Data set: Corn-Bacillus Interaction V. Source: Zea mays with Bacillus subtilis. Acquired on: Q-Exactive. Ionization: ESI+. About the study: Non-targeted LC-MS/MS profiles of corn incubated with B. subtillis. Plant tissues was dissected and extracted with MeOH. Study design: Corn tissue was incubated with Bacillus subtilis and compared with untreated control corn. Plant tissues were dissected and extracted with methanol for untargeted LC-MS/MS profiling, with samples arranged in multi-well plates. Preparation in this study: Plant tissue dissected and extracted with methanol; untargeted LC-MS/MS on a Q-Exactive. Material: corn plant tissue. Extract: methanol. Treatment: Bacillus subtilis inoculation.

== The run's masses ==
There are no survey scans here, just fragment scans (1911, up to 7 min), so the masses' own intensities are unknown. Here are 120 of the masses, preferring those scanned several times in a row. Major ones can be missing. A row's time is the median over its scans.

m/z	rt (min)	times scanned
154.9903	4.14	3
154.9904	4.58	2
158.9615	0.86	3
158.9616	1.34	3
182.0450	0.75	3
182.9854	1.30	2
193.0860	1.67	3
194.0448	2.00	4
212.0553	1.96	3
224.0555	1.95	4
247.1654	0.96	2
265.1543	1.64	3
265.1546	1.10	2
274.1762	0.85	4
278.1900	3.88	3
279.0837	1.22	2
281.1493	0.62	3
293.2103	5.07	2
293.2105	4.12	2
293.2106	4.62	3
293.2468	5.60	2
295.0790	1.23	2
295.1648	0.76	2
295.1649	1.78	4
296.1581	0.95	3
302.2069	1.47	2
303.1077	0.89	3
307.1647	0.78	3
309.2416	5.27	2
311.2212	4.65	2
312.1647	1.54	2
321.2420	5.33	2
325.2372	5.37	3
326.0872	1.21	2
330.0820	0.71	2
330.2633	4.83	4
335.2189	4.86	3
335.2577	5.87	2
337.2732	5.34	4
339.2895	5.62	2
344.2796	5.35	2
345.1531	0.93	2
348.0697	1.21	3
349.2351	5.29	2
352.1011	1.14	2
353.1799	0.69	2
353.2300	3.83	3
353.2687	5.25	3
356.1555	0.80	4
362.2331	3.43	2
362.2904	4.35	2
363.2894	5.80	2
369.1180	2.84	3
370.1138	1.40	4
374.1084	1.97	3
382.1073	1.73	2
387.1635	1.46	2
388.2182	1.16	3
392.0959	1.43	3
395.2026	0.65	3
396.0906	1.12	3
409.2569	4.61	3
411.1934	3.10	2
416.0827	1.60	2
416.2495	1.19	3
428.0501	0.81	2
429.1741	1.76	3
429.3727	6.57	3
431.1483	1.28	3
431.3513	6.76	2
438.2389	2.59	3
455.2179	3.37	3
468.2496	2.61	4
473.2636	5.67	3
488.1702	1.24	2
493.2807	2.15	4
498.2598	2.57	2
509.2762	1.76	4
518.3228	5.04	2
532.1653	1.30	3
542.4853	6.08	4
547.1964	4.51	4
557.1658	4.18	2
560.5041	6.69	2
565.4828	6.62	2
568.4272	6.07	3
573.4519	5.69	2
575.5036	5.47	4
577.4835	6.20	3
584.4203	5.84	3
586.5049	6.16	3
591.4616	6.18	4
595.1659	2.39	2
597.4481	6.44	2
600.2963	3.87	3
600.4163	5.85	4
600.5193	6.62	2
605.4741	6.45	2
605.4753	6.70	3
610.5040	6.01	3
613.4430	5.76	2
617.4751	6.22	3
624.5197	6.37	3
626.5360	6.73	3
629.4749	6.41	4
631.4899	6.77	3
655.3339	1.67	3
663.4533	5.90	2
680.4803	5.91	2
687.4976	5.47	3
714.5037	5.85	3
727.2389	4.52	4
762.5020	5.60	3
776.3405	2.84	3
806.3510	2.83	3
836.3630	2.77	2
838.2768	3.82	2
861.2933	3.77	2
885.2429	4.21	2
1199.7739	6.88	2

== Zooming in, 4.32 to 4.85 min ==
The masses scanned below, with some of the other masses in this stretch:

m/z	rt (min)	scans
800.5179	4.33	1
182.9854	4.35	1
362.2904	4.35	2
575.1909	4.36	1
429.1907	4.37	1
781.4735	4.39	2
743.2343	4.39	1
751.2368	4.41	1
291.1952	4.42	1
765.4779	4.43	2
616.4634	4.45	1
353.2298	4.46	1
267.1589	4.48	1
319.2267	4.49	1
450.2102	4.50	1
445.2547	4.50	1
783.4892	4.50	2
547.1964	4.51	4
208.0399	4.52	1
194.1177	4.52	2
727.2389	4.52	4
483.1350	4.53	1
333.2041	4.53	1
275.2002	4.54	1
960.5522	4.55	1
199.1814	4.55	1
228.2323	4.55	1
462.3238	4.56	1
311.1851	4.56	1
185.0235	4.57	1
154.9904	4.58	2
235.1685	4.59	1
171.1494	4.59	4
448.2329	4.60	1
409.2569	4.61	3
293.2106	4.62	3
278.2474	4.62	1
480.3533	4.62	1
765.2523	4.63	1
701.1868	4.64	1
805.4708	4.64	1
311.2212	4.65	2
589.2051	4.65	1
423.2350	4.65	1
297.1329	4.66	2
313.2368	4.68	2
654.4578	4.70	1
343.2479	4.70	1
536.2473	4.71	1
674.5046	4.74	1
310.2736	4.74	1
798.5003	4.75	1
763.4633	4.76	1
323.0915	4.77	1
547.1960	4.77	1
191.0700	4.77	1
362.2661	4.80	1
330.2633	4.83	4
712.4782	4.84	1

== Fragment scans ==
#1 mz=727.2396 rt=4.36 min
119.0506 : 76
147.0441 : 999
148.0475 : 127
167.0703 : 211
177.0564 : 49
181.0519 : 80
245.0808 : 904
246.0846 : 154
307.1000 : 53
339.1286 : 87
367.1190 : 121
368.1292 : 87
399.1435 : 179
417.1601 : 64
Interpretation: Likely formula C40H38O13 ([M+H]+, ion C40H39O13+).
Ranked candidates for C40H38O13 [M+H]+: COc1cc(C2OC(c3cc(OC)c(O)c(OC)c3)C(COC(=O)C=Cc3ccc(O)cc3)C2COC(=O)C=Cc2ccc(O)cc2)cc(C=O)c1O, p=0.10; something else, p=0.90
Fragment ions: 147.0441 = C9H7O2+; 167.0703 = C9H11O3+; 245.0808 = C14H13O4+; 339.1286 = C13H23O10+; 367.1190 = C21H19O6+; 399.1435 = C22H23O7+

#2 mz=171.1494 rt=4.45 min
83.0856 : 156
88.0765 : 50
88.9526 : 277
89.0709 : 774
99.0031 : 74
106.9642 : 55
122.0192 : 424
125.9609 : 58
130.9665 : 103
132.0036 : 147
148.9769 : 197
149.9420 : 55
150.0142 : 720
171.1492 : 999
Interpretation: Tentative composition C9H19N2O+. The call may need more than this one scan.

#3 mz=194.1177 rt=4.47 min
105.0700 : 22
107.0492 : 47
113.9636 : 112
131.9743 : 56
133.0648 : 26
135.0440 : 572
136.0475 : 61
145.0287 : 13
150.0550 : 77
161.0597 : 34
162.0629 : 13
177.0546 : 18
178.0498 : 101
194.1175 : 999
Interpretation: Likely formula C11H15NO2 ([M+H]+, ion C11H16NO2+).
Fragment ions: 107.0492 = C7H7O+ (loss of C4H9NO); 133.0648 = C9H9O+ (loss of C2H7NO); 135.0440 = C8H7O2+ (loss of C3H9N); 150.0550 = C8H8NO2+ (loss of C3H8); 194.1175 = C11H16NO2+ precursor

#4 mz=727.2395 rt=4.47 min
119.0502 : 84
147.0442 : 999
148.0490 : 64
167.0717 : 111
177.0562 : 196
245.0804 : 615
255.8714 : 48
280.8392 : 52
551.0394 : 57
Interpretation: Tentative composition C40H39O13+. A better scan would help confirm this.
Fragment ions: 119.0502 = C8H7O+; 147.0442 = C9H7O2+; 245.0804 = C14H13O4+

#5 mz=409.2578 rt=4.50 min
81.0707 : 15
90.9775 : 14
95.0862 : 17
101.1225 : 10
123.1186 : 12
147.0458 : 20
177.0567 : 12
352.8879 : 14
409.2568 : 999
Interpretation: Tentative composition C23H37O6+.

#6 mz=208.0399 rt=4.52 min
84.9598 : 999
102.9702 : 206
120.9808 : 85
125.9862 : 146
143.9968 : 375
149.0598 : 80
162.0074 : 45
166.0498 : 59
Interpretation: Reads as calcium adduct ion (CaC7H10N3O2+).

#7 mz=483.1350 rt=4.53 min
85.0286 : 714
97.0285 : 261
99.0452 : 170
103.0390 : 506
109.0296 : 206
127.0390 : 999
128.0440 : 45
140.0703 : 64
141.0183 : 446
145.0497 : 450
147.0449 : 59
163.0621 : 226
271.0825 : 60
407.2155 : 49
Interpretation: Tentative composition C18H27O15+.
Fragment ions: 85.0286 = C4H5O2+; 97.0285 = C5H5O2+; 99.0452 = C5H7O2+; 103.0390 = C4H7O3+; 127.0390 = C6H7O3+; 141.0183 = C6H5O4+; 145.0497 = C6H9O4+; 147.0449 = C9H7O2+; 271.0825 = C12H15O7+

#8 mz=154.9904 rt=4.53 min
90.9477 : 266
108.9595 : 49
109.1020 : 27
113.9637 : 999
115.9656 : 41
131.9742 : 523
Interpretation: Likely inorganic or metal-containing ion.

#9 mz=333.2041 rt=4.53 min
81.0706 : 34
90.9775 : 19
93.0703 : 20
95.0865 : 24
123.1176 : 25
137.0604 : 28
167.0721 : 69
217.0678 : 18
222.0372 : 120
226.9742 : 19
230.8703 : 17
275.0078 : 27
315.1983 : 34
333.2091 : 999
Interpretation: By mass alone: 123.1176 C9H15+, 95.0865 C7H11+, 93.0703 C7H9+, 81.0706 C6H9+. No formula scored well. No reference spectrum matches.

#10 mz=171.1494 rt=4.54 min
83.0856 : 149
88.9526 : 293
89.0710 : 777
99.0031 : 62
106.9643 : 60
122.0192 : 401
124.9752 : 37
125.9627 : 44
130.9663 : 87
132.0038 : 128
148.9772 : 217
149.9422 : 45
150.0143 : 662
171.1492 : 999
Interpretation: Tentative composition C9H19N2O+. The call may need more than this one scan.

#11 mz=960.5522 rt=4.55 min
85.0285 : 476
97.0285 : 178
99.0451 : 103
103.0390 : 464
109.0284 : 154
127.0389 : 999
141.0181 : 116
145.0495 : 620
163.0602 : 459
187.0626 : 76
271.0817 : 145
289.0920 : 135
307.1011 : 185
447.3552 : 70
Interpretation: Tentative composition C48H82NO18+.
Fragment ions: 85.0285 = C4H5O2+; 97.0285 = C5H5O2+; 99.0451 = C5H7O2+; 103.0390 = C4H7O3+; 109.0284 = C6H5O2+; 127.0389 = C6H7O3+; 141.0181 = C6H5O4+; 145.0495 = C6H9O4+; 163.0602 = C6H11O5+; 271.0817 = C12H15O7+; 289.0920 = C12H17O8+; 307.1011 = C12H19O9+

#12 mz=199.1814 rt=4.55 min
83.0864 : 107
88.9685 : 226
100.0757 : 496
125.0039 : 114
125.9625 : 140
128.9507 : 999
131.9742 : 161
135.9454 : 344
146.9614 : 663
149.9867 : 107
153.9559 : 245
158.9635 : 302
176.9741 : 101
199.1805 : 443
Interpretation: Tentative composition C11H23N2O+. The call may need more than this one scan. Some main peaks are unassigned, so the spectrum may be mixed.

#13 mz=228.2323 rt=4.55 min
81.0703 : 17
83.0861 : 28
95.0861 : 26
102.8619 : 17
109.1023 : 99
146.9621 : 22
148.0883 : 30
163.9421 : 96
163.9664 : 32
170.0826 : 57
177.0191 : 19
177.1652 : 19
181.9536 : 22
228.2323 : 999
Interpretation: Tentative composition C14H30NO+. A better scan would help confirm this.

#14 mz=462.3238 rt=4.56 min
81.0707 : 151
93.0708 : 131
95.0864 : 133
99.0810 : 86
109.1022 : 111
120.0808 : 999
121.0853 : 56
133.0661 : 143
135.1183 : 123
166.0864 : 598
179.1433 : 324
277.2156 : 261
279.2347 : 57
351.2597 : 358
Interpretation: Tentative composition C27H44NO5+. The call may need more than this one scan.
Fragment ions: 81.0707 = C6H9+; 93.0708 = C7H9+; 95.0864 = C7H11+; 99.0810 = C6H11O+; 109.1022 = C8H13+; 120.0808 = C8H10N+; 166.0864 = C9H12NO2+; 179.1433 = C12H19O+; 277.2156 = C18H29O2+

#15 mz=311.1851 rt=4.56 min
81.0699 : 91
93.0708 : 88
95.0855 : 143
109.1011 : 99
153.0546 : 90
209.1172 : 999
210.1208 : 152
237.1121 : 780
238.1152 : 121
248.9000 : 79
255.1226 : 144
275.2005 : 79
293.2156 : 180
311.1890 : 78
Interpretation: Likely formula C17H26O5 ([M+H]+, ion C17H27O5+).
Fragment ions: 81.0699 = C6H9+; 93.0708 = C7H9+; 95.0855 = C7H11+; 109.1011 = C8H13+; 153.0546 = C8H9O3+; 209.1172 = C12H17O3+; 237.1121 = C13H17O4+ (loss of C4H10O); 255.1226 = C13H19O5+ (loss of C4H8); 311.1890 = C17H27O5+ precursor

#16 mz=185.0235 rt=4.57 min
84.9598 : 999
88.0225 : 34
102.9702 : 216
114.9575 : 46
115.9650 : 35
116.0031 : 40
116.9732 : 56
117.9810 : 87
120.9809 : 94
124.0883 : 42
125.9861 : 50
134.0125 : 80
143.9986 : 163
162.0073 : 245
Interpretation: Reads as calcium adduct ion (CaC5H9N2O3+).

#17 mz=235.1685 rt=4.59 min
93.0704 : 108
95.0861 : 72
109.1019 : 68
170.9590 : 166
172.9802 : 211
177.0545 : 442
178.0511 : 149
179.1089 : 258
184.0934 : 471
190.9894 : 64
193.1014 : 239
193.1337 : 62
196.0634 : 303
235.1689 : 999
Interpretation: Composition C15H23O2+; not identified further. A better scan would help confirm this. Some main peaks are unassigned, so the spectrum may be mixed.

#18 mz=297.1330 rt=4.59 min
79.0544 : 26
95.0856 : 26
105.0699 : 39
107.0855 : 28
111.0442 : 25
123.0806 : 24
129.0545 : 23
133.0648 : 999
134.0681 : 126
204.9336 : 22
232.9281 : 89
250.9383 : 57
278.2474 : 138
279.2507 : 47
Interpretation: Tentative composition C15H21O6+.
Fragment ions: 133.0648 = C9H9O+

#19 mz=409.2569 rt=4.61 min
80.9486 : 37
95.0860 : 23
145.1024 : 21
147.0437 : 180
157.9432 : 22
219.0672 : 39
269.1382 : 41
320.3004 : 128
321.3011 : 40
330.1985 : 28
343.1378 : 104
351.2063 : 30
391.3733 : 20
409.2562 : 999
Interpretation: Tentative composition C23H37O6+. A better scan would help confirm this.

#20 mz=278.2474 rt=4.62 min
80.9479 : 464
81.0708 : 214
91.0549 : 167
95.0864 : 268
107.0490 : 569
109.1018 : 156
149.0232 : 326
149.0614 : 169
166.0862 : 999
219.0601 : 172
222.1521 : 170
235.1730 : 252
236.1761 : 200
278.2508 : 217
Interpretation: Composition C18H32NO+; not identified further. A better scan would help confirm this. Some main peaks are unassigned, so the spectrum may be mixed.

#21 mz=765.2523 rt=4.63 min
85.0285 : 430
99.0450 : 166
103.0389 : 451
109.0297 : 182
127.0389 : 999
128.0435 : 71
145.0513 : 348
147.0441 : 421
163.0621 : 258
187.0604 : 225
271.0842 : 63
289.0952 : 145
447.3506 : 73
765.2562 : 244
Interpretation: Tentative composition C41H42NaO13+. This ion alone may not settle the call.
Fragment ions: 85.0285 = C4H5O2+; 99.0450 = C5H7O2+; 103.0389 = C4H7O3+; 127.0389 = C6H7O3+; 147.0441 = C9H7O2+; 187.0604 = C8H11O5+; 765.2562 = C41H42NaO13+ precursor

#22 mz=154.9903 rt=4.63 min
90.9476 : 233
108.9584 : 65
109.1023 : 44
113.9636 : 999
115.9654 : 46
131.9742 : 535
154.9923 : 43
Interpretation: Likely inorganic or metal-containing ion.

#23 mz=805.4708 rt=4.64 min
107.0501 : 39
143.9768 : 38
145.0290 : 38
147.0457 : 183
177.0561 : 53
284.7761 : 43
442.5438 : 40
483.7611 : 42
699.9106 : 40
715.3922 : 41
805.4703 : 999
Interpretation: Tentative composition C42H70NaO13+. This ion alone may not settle the call.

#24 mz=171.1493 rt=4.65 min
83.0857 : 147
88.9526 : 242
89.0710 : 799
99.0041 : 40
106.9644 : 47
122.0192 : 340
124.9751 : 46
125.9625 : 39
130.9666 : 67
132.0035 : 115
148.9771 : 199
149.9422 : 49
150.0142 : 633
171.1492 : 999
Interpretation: Tentative composition C9H19N2O+. The call may need more than this one scan.

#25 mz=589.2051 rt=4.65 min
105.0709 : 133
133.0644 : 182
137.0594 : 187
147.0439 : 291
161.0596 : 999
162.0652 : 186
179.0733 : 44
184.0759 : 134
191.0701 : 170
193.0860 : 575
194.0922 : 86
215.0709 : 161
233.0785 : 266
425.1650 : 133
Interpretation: Tentative composition C31H34NaO10+.
Fragment ions: 105.0709 = C8H9+; 133.0644 = C9H9O+; 137.0594 = C8H9O2+; 147.0439 = C9H7O2+; 161.0596 = C10H9O2+; 191.0701 = C11H11O3+; 193.0860 = C11H13O3+; 215.0709 = C13H11O3+; 233.0785 = C11H14NaO4+

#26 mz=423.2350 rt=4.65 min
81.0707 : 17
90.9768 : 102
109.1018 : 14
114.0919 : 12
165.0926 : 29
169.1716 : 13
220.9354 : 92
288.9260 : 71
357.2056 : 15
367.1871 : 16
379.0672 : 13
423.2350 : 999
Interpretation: By mass alone: 114.0919 C6H12NO+, 109.1018 C8H13+, 81.0707 C6H9+. No formula scored well. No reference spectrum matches.

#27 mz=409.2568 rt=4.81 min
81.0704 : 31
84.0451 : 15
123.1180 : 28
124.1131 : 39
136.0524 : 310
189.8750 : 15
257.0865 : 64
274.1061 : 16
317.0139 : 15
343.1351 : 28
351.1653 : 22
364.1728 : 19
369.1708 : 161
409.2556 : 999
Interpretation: By mass alone: 124.1131 C8H14N+, 123.1180 C9H15+, 81.0704 C6H9+. No formula scored well. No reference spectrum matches.

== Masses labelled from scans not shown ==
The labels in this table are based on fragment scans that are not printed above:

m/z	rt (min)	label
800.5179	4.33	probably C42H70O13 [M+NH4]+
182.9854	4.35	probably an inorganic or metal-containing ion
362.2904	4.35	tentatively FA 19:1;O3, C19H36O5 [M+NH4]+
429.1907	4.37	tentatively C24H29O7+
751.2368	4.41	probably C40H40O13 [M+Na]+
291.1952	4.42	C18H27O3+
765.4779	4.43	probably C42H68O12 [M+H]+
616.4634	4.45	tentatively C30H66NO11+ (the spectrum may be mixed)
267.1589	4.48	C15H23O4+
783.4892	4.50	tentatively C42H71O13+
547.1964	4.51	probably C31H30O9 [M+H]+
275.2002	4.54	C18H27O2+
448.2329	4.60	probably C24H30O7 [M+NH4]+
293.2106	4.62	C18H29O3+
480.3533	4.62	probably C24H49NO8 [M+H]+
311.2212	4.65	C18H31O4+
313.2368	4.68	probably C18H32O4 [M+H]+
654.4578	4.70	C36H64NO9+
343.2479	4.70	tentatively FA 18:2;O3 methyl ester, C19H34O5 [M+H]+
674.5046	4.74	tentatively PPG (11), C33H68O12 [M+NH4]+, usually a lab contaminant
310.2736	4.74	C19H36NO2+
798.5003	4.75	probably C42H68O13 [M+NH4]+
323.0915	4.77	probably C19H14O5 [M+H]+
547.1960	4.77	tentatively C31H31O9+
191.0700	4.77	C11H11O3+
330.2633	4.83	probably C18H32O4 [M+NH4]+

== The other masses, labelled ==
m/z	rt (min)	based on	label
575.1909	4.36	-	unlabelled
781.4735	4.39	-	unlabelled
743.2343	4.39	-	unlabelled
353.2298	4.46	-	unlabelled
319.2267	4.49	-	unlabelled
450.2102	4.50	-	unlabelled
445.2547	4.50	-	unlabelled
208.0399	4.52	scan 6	probably a calcium adduct ion
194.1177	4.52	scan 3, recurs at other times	probably C11H15NO2 [M+H]+ (perhaps background, or a peak's tail)
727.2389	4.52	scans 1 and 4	probably C40H38O13 [M+H]+
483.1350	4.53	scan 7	tentatively C18H27O15+
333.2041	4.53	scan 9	unlabelled
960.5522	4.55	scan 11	tentatively C48H82NO18+
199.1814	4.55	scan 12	tentatively C11H23N2O+ (the spectrum may be mixed)
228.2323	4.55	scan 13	tentatively C14H30NO+
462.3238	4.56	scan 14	tentatively C27H44NO5+
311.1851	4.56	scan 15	probably C17H26O5 [M+H]+
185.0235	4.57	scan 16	probably a calcium adduct ion
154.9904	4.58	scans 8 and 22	probably an inorganic or metal-containing ion
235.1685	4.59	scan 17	probably C15H23O2+ (the spectrum may be mixed)
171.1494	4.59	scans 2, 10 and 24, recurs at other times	tentatively C9H19N2O+ (perhaps background, or a peak's tail)
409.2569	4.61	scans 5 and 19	tentatively C23H37O6+
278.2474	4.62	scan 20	probably C18H32NO+ (the spectrum may be mixed)
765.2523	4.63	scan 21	tentatively C41H42NaO13+
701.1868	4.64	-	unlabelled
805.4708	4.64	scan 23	tentatively C42H70NaO13+
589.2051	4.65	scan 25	tentatively C31H34NaO10+
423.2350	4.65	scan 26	unlabelled
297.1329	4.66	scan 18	tentatively C15H21O6+
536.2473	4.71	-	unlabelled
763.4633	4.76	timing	probably [M+H-H2O]+ of the molecule that gives 798.5003 (C42H68O13)
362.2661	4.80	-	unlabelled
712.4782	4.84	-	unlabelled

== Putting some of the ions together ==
- At 4.75 min, 2 masses probably come from one molecule, C42H68O13: 798.5003 [M+NH4]+ and 763.4633 [M+H-H2O]+.